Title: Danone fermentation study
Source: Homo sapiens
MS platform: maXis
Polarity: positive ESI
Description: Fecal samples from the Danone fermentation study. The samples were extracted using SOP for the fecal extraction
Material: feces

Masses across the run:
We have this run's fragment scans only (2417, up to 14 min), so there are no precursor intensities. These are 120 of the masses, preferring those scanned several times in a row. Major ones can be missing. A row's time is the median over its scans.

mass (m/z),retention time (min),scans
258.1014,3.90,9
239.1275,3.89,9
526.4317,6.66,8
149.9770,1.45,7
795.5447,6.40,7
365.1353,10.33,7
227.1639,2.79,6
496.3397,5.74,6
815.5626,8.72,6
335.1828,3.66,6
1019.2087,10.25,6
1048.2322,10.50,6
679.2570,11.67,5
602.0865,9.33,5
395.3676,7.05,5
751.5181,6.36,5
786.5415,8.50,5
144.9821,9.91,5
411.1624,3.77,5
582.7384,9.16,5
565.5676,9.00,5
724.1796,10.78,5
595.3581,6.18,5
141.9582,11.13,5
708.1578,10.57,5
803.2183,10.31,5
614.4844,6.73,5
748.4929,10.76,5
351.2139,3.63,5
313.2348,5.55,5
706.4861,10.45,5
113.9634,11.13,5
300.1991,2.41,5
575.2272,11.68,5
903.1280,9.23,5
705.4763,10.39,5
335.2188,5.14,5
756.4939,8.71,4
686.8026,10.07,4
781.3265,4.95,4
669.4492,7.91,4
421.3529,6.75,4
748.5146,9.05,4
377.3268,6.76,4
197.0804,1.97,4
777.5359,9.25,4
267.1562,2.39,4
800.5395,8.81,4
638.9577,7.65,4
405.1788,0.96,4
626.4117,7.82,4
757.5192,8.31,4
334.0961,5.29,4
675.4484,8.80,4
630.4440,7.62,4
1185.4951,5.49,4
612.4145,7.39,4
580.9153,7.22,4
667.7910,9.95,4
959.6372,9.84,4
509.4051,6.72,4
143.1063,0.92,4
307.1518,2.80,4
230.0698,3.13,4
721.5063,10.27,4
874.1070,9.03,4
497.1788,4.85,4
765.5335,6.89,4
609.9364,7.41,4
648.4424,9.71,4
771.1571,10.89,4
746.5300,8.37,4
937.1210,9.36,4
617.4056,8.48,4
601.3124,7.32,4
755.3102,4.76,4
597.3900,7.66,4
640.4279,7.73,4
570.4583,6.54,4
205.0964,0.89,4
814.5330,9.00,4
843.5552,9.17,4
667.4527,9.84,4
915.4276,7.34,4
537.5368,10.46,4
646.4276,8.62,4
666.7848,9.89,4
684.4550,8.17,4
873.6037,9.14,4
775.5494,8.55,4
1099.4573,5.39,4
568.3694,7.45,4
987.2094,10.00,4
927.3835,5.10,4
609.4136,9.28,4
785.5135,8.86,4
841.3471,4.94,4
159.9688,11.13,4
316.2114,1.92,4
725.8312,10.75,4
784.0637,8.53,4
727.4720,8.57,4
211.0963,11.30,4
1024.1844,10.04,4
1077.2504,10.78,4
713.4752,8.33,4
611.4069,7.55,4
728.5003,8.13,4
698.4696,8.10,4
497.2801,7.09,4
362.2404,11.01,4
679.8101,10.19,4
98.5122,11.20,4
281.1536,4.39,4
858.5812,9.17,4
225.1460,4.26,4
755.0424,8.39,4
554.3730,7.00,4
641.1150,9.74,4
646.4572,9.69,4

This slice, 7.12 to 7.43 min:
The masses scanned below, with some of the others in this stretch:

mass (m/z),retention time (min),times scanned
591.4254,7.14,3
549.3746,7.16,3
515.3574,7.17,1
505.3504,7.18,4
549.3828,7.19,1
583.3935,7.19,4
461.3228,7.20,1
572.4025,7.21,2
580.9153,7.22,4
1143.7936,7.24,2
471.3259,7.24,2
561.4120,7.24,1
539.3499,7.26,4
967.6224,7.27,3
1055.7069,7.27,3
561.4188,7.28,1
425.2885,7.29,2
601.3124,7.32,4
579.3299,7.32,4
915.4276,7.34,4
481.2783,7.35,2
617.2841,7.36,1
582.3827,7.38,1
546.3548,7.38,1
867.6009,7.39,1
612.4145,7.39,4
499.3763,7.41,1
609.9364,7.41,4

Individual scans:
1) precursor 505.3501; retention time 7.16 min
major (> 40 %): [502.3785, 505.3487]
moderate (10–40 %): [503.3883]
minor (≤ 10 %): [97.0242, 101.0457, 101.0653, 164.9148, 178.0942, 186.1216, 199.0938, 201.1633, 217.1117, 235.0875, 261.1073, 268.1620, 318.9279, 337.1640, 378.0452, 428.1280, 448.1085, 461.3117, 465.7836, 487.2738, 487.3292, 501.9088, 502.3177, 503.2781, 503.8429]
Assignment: Ion formula probably C30H49O6+. This scan alone may not settle the call.

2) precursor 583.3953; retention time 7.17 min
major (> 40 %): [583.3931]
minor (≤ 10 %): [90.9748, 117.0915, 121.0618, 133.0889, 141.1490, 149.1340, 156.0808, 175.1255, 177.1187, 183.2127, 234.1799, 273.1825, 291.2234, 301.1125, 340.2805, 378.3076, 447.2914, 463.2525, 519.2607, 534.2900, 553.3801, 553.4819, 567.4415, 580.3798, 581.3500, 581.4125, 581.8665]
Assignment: Ion formula probably C34H56NaO6+. This ion alone may not settle the call.

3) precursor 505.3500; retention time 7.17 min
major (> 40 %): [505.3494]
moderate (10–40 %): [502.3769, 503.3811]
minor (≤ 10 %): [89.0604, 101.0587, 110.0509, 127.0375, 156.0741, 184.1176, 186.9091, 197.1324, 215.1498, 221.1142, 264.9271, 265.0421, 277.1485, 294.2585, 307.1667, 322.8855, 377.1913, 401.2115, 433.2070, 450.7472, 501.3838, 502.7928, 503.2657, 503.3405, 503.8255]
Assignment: Ion formula probably C30H49O6+. This scan alone may not settle the call.

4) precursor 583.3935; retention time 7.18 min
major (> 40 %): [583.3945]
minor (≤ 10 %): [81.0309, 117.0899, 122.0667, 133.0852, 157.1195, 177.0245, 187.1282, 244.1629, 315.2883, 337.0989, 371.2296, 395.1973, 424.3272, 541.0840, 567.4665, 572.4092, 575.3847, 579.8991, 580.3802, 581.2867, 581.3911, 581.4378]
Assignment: Ion formula probably C34H56NaO6+. This ion alone may not settle the call.

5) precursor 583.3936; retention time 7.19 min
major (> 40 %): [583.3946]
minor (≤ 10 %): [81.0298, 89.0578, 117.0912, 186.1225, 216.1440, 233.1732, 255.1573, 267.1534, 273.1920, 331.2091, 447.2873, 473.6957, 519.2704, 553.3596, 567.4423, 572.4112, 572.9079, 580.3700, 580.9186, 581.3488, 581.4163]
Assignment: Ion formula probably C34H56NaO6+. This ion alone may not settle the call.

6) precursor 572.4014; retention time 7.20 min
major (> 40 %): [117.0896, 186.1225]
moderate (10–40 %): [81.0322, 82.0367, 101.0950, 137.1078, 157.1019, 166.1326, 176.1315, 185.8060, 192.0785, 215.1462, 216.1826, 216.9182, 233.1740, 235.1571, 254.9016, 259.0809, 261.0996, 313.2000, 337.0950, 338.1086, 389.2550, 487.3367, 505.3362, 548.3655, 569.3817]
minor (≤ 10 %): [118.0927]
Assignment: Ion formula probably C27H58NO11+. The call may need more than this one scan.

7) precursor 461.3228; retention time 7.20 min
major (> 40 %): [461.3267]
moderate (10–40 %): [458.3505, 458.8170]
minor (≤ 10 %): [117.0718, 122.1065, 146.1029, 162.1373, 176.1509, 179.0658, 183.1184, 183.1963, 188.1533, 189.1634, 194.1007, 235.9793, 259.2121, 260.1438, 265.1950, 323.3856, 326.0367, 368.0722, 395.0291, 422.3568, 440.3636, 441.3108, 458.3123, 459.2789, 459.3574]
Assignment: Ion formula probably C28H45O5+. This scan alone may not settle the call.

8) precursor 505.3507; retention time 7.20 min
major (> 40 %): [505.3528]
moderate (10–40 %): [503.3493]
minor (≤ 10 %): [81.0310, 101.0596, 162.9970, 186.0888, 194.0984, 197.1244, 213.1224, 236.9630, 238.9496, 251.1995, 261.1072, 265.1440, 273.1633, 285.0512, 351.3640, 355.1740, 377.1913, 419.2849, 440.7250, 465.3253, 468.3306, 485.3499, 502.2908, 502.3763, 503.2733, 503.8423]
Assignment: Ion formula probably C30H49O6+. This scan alone may not settle the call.

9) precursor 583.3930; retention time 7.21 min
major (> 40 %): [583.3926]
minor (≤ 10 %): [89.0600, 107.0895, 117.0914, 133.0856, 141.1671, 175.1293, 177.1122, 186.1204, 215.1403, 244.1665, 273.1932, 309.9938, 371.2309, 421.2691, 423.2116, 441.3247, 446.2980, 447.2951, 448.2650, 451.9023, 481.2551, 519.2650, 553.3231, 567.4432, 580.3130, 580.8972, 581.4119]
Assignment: Ion formula probably C34H56NaO6+. This ion alone may not settle the call.

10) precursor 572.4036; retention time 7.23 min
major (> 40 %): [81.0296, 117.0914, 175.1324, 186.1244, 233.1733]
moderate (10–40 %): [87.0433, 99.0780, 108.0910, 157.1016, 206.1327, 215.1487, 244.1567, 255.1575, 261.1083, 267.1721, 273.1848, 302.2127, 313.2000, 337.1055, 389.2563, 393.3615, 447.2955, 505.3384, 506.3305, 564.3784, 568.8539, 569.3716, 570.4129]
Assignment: By mass alone: 157.1016 C12H13+, 117.0914 C6H13O2+, 87.0433 C4H7O2+.

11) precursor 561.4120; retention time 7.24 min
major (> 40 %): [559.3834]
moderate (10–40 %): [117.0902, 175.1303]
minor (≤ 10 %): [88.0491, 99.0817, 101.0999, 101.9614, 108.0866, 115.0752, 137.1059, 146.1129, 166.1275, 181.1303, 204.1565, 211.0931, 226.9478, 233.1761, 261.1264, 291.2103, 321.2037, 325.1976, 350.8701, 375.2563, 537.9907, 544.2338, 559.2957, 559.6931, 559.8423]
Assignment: Ion formula probably C34H57O6+. This scan alone may not settle the call. Some main peaks are unassigned, so the spectrum may be mixed.

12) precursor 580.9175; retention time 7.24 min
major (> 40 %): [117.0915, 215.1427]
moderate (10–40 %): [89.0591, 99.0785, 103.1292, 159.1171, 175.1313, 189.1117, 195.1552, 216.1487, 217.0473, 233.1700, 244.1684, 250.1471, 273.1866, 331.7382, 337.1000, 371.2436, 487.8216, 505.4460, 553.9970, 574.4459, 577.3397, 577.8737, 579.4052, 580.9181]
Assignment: By mass alone: 159.1171 C12H15+, 117.0915 C6H13O2+, 89.0591 C4H9O2+.

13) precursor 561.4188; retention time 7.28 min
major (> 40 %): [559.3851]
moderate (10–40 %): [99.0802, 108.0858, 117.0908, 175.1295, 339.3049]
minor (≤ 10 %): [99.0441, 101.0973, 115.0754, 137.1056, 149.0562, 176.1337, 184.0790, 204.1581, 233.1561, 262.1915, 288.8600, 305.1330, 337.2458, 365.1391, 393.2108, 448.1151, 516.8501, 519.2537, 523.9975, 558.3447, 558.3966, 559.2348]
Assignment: By mass alone: 115.0754 C6H11O2+, 99.0441 C5H7O2+.

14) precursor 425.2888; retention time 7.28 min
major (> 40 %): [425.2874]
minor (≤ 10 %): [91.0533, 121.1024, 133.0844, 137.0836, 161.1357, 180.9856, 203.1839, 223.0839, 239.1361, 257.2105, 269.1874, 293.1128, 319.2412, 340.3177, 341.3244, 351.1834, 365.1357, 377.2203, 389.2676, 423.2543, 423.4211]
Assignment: Ion formula probably C22H42NaO6+. This scan alone may not settle the call.

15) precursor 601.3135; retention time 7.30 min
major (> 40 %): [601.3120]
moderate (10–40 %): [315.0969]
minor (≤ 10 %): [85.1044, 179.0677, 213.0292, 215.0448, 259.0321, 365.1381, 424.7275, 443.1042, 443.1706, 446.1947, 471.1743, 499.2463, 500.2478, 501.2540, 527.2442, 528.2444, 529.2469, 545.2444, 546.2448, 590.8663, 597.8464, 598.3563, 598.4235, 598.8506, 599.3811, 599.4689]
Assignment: Ion formula probably C28H51NaO10P+. This ion alone may not settle the call.

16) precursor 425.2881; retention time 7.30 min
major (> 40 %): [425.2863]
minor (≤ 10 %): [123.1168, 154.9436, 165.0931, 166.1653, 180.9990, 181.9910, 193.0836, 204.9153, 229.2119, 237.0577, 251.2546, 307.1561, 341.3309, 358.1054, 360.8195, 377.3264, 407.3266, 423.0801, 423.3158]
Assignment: Ion formula probably C22H42NaO6+. This scan alone may not settle the call.

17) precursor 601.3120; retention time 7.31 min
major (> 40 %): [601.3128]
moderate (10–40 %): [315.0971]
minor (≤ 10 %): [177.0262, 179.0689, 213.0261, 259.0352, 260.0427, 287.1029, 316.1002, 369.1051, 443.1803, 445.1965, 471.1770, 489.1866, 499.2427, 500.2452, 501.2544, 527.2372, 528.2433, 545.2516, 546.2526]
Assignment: Ion C28H51NaO10P+, likely [M+Na]+ of C28H51O10P; structure open.
Assigned peaks:
- 369.1051 C15H23NaO7P+
- 443.1803 C19H33NaO8P+
- 471.1770 C20H33NaO9P+
- 489.1866 C20H35NaO10P+
- 527.2372 C24H41NaO9P+ loss of C4H10O
- 601.3128 C28H51NaO10P+ precursor

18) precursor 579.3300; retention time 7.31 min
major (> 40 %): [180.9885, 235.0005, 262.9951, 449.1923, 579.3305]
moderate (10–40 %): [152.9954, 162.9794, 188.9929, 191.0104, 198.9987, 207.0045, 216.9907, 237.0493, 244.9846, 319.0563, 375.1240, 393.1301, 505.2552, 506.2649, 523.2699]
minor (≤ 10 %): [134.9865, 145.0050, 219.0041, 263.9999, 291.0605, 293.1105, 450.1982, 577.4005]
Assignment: Elutes with scan 17, and the two masses fit one molecule, C28H51O10P, as [M+Na]+ there and [M+H]+ here. The ion is then C28H52O10P+.
Assigned peaks:
- 145.0050 C5H6O3P+
- 152.9954 C3H6O5P+
- 162.9794 C4H4O5P+
- 180.9885 C4H6O6P+
- 191.0104 C6H8O5P+
- 207.0045 C6H8O6P+
- 219.0041 C7H8O6P+
- 235.0005 C7H8O7P+
- 244.9846 C8H6O7P+
- 262.9951 C8H8O8P+
- 393.1301 C16H26O9P+
- 449.1923 C20H34O9P+
- 505.2552 C24H42O9P+ loss of C4H10O
- 506.2649 C24H43O9P+•
- 579.3305 C28H52O10P+ precursor

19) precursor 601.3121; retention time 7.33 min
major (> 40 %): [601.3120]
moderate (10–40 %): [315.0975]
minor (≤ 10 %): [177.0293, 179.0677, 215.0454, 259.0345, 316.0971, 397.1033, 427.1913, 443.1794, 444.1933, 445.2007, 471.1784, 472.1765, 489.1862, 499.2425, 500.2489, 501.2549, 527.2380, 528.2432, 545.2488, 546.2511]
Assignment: Ion C28H51NaO10P+, likely [M+Na]+ of C28H51O10P; structure open.
Assigned peaks:
- 177.0293 C4H11NaO4P+
- 179.0677 C8H12NaO3+
- 259.0345 C8H13NaO6P+
- 443.1794 C19H33NaO8P+
- 489.1862 C20H35NaO10P+
- 527.2380 C24H41NaO9P+ loss of C4H10O
- 545.2488 C24H43NaO10P+ loss of C4H8
- 601.3120 C28H51NaO10P+ precursor

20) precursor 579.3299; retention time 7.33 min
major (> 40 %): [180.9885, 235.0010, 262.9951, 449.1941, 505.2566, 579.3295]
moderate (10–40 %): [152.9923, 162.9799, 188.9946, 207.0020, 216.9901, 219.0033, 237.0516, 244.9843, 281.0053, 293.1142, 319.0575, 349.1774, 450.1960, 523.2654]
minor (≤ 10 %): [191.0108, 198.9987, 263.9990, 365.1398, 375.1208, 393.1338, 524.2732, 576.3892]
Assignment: Appears at about the same time as scan 17, and the two masses fit one molecule, C28H51O10P, as [M+Na]+ there and [M+H]+ here. The ion is then C28H52O10P+.
Assigned peaks:
- 180.9885 C4H6O6P+
- 188.9946 C6H6O5P+
- 191.0108 C6H8O5P+
- 216.9901 C7H6O6P+
- 237.0516 C8H14O6P+
- 244.9843 C8H6O7P+
- 262.9951 C8H8O8P+
- 281.0053 C8H10O9P+
- 293.1142 C12H22O6P+
- 349.1774 C16H30O6P+
- 449.1941 C20H34O9P+
- 505.2566 C24H42O9P+ loss of C4H10O
- 523.2654 C24H44O10P+ loss of C4H8
- 579.3295 C28H52O10P+ precursor

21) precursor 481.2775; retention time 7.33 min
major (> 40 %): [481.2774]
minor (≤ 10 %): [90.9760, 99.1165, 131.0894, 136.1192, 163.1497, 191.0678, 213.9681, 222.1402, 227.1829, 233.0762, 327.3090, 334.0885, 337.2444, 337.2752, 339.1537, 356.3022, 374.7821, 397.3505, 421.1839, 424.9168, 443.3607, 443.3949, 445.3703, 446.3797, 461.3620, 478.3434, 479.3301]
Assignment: Ion formula probably C24H42NaO8+. This ion alone may not settle the call.

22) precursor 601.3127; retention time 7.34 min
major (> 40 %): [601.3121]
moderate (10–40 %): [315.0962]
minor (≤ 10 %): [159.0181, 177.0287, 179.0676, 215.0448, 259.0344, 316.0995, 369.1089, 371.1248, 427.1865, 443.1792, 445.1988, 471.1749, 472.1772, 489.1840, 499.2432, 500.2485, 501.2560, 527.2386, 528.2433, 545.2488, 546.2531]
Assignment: Ion C28H51NaO10P+, likely [M+Na]+ of C28H51O10P; structure open.
Assigned peaks:
- 159.0181 C4H9NaO3P+
- 177.0287 C4H11NaO4P+
- 179.0676 C8H12NaO3+
- 215.0448 C7H13NaO4P+
- 259.0344 C8H13NaO6P+
- 315.0962 C12H21NaO6P+
- 369.1089 C15H23NaO7P+
- 427.1865 C19H33NaO7P+
- 443.1792 C19H33NaO8P+
- 445.1988 C21H34O8P+
- 471.1749 C20H33NaO9P+
- 489.1840 C20H35NaO10P+
- 501.2560 C23H43NaO8P+
- 527.2386 C24H41NaO9P+ loss of C4H10O
- 545.2488 C24H43NaO10P+ loss of C4H8
- 601.3121 C28H51NaO10P+ precursor

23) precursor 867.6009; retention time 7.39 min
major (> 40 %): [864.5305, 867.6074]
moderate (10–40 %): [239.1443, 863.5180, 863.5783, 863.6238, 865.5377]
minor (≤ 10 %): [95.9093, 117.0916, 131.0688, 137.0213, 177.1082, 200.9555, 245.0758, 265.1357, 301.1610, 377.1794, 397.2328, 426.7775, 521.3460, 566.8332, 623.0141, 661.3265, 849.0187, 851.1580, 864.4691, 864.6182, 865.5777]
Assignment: By mass alone: 117.0916 C6H13O2+.

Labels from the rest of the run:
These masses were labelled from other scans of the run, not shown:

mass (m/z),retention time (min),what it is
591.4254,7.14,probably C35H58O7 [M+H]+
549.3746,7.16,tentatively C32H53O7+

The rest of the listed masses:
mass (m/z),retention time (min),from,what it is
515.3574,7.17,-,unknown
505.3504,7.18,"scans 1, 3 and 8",tentatively C30H49O6+
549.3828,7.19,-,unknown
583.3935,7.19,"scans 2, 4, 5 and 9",tentatively C34H56NaO6+
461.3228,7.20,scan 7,tentatively C28H45O5+
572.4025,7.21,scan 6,tentatively C27H58NO11+
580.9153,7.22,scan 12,unknown
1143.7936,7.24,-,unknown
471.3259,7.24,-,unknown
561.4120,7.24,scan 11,tentatively C34H57O6+ (the spectrum may be mixed)
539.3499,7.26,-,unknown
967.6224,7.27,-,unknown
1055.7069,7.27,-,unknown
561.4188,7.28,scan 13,unknown
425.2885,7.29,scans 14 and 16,tentatively C22H42NaO6+
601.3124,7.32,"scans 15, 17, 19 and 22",probably C28H51O10P [M+Na]+
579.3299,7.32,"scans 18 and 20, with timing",probably [M+H]+ of the molecule that gives 601.3124 (C28H51O10P)
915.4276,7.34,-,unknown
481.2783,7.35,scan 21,tentatively C24H42NaO8+
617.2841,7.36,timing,probably [M+K]+ of the molecule that gives 601.3124 (C28H51O10P)
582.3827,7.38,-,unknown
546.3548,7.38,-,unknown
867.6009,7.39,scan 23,unknown
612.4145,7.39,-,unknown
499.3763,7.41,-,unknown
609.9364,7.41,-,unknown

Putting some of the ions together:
- At 7.32 min, 3 masses probably come from one molecule, C28H51O10P: 601.3124 [M+Na]+, 579.3299 [M+H]+ and 617.2841 [M+K]+.